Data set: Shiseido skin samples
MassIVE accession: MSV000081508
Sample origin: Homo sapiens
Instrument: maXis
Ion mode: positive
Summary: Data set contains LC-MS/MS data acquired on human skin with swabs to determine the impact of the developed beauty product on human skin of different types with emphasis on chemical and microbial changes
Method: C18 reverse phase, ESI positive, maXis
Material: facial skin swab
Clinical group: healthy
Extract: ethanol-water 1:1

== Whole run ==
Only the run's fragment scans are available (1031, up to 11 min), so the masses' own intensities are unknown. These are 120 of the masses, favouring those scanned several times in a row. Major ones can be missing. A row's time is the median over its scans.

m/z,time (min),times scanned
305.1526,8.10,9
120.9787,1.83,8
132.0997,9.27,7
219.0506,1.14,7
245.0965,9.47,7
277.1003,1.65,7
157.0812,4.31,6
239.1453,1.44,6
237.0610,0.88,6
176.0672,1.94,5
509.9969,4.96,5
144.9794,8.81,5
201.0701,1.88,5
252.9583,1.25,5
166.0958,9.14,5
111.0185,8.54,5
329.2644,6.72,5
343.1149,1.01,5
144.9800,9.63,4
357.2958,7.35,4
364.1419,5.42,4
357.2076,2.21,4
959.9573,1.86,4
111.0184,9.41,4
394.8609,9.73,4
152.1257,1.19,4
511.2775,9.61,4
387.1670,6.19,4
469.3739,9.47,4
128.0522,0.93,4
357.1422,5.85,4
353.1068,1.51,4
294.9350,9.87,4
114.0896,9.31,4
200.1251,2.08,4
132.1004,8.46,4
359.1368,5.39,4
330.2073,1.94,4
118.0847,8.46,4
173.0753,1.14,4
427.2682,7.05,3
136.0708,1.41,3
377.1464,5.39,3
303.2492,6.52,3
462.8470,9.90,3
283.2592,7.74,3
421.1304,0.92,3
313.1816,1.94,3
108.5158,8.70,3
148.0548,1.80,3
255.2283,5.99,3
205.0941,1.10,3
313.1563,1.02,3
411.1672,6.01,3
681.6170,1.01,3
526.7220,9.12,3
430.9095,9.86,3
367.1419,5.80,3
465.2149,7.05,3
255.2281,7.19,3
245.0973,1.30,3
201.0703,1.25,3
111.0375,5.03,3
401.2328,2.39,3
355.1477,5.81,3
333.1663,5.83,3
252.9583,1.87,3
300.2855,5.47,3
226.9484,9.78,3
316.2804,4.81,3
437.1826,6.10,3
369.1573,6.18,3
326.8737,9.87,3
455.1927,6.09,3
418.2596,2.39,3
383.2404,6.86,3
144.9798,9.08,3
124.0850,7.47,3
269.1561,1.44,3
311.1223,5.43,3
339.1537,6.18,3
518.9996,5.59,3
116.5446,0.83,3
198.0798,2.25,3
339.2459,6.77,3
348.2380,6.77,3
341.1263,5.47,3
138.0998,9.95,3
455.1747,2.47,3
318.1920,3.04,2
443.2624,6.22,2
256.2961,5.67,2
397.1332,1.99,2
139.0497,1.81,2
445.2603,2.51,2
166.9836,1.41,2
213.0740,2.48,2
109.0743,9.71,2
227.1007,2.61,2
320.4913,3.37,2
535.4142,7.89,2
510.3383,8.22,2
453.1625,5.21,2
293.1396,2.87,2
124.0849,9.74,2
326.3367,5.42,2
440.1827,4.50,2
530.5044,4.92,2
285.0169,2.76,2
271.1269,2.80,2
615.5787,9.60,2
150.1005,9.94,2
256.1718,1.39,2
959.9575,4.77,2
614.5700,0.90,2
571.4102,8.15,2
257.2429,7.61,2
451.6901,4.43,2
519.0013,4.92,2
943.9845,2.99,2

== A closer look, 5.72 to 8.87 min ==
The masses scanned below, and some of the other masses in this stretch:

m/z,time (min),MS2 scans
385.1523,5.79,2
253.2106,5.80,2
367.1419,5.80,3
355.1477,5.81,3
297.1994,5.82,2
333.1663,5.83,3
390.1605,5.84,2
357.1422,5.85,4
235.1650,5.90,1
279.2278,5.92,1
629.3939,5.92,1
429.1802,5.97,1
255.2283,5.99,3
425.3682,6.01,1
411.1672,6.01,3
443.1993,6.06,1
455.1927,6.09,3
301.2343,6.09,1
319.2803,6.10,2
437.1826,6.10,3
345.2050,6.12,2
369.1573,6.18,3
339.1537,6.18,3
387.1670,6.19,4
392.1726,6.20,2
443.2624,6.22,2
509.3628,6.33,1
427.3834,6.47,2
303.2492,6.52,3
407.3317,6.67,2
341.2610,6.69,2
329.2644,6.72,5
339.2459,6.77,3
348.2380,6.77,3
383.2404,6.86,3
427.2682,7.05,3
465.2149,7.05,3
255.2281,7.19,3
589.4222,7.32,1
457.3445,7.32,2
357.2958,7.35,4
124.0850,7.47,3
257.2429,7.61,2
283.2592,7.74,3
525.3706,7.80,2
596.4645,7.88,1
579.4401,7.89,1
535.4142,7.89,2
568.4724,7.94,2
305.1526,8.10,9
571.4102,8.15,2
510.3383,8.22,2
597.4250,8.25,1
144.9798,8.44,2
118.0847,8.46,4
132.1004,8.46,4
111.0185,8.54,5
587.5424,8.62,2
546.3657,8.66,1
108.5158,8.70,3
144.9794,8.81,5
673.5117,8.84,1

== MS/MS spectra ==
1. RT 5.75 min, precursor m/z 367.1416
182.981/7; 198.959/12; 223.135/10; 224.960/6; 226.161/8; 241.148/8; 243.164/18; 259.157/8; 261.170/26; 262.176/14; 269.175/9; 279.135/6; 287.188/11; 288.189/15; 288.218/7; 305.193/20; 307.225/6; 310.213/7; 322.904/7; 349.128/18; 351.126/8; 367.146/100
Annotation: Tentative formulas, best first: C15H29O6P2+ 0.18. Mass differences fit H2O to 349.128.

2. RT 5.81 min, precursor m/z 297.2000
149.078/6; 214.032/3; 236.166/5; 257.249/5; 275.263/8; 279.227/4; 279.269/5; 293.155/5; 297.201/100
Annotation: Ion formula C15H30NaO4+; adduct and structure open. This ion alone may not settle the call.

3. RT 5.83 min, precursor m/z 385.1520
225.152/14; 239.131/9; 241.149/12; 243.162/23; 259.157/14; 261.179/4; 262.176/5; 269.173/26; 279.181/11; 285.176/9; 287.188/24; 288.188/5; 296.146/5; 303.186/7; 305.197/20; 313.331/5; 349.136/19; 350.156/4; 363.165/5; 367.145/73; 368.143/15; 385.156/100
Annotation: Tentative formulas, best first: C15H31O7P2+ 0.23. Mass differences fit SO3 to 305.197.

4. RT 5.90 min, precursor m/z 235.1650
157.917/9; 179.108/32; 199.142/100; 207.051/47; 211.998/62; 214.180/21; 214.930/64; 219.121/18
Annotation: Tentative composition C13H24NaO2+. This ion alone may not settle the call.

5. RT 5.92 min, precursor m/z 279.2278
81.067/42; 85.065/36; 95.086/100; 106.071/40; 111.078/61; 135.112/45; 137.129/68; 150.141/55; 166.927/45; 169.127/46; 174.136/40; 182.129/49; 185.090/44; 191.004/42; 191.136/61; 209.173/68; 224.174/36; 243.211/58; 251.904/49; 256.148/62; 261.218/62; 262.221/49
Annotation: Mass differences fit H2O to 261.218. Small ions: 135.112 C5H15N2O2+.

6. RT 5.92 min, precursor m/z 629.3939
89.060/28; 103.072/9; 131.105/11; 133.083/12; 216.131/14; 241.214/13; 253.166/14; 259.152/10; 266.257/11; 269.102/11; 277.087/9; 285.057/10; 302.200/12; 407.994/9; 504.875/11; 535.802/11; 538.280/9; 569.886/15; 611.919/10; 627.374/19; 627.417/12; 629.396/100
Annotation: Small ions: 89.060 C4H9O2+. Possible markers: 89.060 (polyethylene glycol unit).

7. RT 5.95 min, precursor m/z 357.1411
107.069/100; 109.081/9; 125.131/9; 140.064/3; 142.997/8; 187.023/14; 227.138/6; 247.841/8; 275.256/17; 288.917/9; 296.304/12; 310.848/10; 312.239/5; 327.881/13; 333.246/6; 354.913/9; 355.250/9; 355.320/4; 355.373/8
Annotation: Small ions: 142.997 C5H3O5+, 125.131 C9H17+, 107.069 C4H11O3+.

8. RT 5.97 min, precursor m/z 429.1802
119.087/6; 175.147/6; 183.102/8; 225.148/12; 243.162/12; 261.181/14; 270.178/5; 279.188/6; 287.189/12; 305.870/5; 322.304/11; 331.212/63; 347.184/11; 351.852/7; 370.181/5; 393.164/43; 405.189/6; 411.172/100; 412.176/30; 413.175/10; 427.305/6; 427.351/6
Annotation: Tentative formulas, best first: C18H29N4O6S+ 0.11. Mass differences fit H2O to 411.172.

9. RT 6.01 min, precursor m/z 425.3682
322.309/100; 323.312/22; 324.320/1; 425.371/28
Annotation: Tentatively CCCCCCCCC=CCCCCCCCC(=O)NCCC[N+](C)(C)CC(=O)[O-] or a related isomer (C25H48N2O3, [M+H]+). Estimated probability 0.69.
Annotated peaks: 425.371 = precursor; 322.309 = C21H40NO+

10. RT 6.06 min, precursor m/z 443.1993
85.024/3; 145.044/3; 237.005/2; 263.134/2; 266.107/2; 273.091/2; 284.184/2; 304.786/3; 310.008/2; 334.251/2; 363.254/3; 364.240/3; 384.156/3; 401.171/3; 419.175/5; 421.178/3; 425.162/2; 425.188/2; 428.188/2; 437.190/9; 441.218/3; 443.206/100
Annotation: Mass differences fit H2O to 425.188, C6H12O6 to 263.134.

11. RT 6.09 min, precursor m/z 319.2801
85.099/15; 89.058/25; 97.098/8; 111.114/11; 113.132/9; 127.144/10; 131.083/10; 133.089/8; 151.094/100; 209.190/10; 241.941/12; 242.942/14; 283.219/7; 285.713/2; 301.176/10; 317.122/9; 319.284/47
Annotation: Small ions: 113.132 C8H17+, 89.058 C4H9O2+. Possible markers: 89.058 (polyethylene glycol unit).

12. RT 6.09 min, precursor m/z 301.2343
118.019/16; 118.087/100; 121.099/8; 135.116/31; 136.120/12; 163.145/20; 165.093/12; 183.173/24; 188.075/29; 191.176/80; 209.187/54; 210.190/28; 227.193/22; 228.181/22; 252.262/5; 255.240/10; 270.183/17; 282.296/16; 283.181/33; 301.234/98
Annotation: Tentative composition C17H33O4+. This scan alone may not settle the call. Some main peaks are unassigned, so the spectrum may be mixed.

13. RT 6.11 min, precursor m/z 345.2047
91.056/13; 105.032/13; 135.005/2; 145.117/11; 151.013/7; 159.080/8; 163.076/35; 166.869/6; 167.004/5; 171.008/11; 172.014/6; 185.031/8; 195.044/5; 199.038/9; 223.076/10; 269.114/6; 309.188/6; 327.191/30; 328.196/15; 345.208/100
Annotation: Tentative formulas, best first: C16H29N2O6+ 0.12. Mass differences fit H2O to 327.191.

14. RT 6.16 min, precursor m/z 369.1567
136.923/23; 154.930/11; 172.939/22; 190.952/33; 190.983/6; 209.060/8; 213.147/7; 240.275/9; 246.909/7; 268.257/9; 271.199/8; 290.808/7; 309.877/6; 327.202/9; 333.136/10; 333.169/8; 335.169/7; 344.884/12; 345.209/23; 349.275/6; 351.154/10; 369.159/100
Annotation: Mass differences fit H2S to 335.169, 2 H2O to 333.136.

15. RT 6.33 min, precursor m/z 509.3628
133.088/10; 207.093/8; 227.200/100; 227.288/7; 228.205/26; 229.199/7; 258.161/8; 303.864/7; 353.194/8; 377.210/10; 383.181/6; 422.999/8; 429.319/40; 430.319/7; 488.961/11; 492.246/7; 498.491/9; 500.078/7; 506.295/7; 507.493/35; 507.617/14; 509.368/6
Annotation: Tentative composition C26H53O9+. This scan alone may not settle the call. Estimated probability 0.70.
Chance of each structure for C26H52O9 [M+H]+: CCCCCCCCCCCC(=O)OCCOCCOCCOCCOCCOCCOCCO: 28%; something else: 72%
Annotated peaks: 509.368 = precursor; 429.319 = C24H45O6+; 227.200 = C14H27O2+

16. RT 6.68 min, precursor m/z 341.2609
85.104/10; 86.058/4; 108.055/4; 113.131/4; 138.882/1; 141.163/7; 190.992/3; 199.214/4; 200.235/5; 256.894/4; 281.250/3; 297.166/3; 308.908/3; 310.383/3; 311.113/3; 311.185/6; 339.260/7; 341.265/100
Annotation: Small ions: 141.163 C10H21+, 113.131 C8H17+.

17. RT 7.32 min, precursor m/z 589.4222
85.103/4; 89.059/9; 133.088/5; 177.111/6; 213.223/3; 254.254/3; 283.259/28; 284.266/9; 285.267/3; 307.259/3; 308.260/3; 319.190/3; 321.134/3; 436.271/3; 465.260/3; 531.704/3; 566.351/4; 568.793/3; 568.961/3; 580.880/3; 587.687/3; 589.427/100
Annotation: Tentative composition C30H62NaO9+. This ion alone may not settle the call.

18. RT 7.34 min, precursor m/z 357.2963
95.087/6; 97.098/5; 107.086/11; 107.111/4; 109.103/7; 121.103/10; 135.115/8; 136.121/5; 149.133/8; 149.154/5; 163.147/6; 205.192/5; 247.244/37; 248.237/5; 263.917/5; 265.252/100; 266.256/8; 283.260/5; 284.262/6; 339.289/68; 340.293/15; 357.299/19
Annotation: Ion C21H41O4+, likely [M+H]+ of C21H40O4; structure open. Estimated probability 0.95. Class: Glycerolipids.
Annotated peaks: 357.299 = precursor; 339.289 = C21H39O3+; 283.260 = C18H35O2+; 265.252 = C18H33O+; 247.244 = C18H31+; 163.147 = C12H19+; 149.133 = C11H17+; 135.115 = C10H15+; 121.103 = C9H13+; 109.103 = C8H13+; 107.086 = C8H11+; 95.087 = C7H11+

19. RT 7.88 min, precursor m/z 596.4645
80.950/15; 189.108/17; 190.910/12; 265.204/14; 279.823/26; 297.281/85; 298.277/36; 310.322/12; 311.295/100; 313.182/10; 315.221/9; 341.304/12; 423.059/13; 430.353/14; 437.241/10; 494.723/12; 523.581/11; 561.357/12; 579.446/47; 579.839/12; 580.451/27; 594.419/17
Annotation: Tentative formulas, best first: C38H62NO4+ 0.14.

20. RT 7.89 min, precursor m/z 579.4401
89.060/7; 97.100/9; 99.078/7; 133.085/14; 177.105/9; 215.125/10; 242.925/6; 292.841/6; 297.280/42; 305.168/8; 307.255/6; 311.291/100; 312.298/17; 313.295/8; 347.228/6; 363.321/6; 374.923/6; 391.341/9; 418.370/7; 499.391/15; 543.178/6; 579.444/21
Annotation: Small ions: 97.100 C7H13+, 89.060 C4H9O2+.

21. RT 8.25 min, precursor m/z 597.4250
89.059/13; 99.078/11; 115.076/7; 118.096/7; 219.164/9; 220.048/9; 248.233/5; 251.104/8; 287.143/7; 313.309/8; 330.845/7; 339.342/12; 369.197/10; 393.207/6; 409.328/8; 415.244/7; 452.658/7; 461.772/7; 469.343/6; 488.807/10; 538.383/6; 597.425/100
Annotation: Small ions: 118.096 C4H12N3O+, 89.059 C4H9O2+. Possible markers: 89.059 (polyethylene glycol unit).

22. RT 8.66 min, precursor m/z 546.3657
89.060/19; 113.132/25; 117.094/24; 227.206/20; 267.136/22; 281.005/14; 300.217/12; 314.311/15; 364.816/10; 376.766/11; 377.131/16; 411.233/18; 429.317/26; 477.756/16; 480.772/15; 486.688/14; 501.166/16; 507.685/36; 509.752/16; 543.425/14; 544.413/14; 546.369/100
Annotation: Small ions: 113.132 C8H17+, 89.060 C4H9O2+. Possible markers: 89.060 (polyethylene glycol unit).

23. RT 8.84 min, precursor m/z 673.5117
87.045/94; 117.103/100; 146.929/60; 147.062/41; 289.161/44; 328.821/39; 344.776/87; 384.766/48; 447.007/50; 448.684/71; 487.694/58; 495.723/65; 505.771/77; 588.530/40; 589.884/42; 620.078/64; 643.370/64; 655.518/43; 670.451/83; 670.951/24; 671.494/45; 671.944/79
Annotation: Small ions: 117.103 C5H13N2O+, 87.045 C4H7O2+.

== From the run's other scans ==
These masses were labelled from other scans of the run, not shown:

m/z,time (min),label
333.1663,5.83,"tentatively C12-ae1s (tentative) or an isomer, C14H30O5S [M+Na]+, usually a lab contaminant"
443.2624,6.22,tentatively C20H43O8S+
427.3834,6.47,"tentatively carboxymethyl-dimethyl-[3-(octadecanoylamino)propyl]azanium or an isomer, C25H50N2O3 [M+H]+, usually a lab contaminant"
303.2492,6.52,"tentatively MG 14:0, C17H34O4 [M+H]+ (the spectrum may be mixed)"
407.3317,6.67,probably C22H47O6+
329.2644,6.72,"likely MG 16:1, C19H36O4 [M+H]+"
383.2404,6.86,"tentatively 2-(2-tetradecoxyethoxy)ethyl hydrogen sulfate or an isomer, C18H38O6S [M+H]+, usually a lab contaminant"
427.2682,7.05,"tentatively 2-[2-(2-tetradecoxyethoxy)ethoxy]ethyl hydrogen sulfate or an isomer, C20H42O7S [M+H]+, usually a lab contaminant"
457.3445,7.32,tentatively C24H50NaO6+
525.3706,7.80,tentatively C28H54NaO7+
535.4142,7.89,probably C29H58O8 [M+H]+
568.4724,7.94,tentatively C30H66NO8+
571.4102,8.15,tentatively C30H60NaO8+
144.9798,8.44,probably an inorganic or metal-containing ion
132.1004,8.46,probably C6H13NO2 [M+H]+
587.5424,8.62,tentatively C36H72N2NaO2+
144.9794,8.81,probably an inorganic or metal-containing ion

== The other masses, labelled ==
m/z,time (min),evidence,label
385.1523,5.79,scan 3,not assigned
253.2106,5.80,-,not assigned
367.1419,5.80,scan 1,not assigned
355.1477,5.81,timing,"probably [M+2Na-H]+ of the molecule that gives 333.1663 (tentatively C12-ae1s (tentative) or an isomer), usually a lab contaminant"
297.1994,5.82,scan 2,probably C15H30NaO4+
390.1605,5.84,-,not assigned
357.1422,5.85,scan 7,not assigned
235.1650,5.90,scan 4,tentatively C13H24NaO2+
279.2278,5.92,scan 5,not assigned
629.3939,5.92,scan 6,not assigned
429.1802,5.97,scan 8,not assigned
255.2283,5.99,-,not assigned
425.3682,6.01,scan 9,"tentatively CCCCCCCCC=CCCCCCCCC(=O)NCCC[N+](C)(C)CC(=O)[O-] or an isomer, C25H48N2O3 [M+H]+, usually a lab contaminant"
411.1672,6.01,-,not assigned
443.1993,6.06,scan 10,not assigned
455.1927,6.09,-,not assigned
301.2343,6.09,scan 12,tentatively C17H33O4+ (the spectrum may be mixed)
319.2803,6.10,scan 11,not assigned
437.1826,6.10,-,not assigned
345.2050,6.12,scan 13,not assigned
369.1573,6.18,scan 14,not assigned
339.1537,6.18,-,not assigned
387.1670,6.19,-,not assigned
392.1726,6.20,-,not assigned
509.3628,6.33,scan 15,tentatively C26H53O9+
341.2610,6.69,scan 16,not assigned
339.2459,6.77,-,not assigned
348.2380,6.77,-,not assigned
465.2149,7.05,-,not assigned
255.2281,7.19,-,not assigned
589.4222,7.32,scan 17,tentatively C30H62NaO9+
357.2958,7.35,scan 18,probably C21H40O4 [M+H]+
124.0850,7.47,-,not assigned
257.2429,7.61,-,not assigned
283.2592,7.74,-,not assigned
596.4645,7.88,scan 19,not assigned
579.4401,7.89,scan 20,not assigned
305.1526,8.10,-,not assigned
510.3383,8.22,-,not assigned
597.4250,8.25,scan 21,not assigned
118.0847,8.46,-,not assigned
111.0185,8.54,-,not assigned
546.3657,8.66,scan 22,not assigned
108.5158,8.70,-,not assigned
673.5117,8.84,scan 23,not assigned

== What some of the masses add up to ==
- At 5.83 min, 2 masses probably come from one molecule, tentatively C12-ae1s (tentative) or an isomer (C14H30O5S), usually a lab contaminant: 333.1663 [M+Na]+ and 355.1477 [M+2Na-H]+.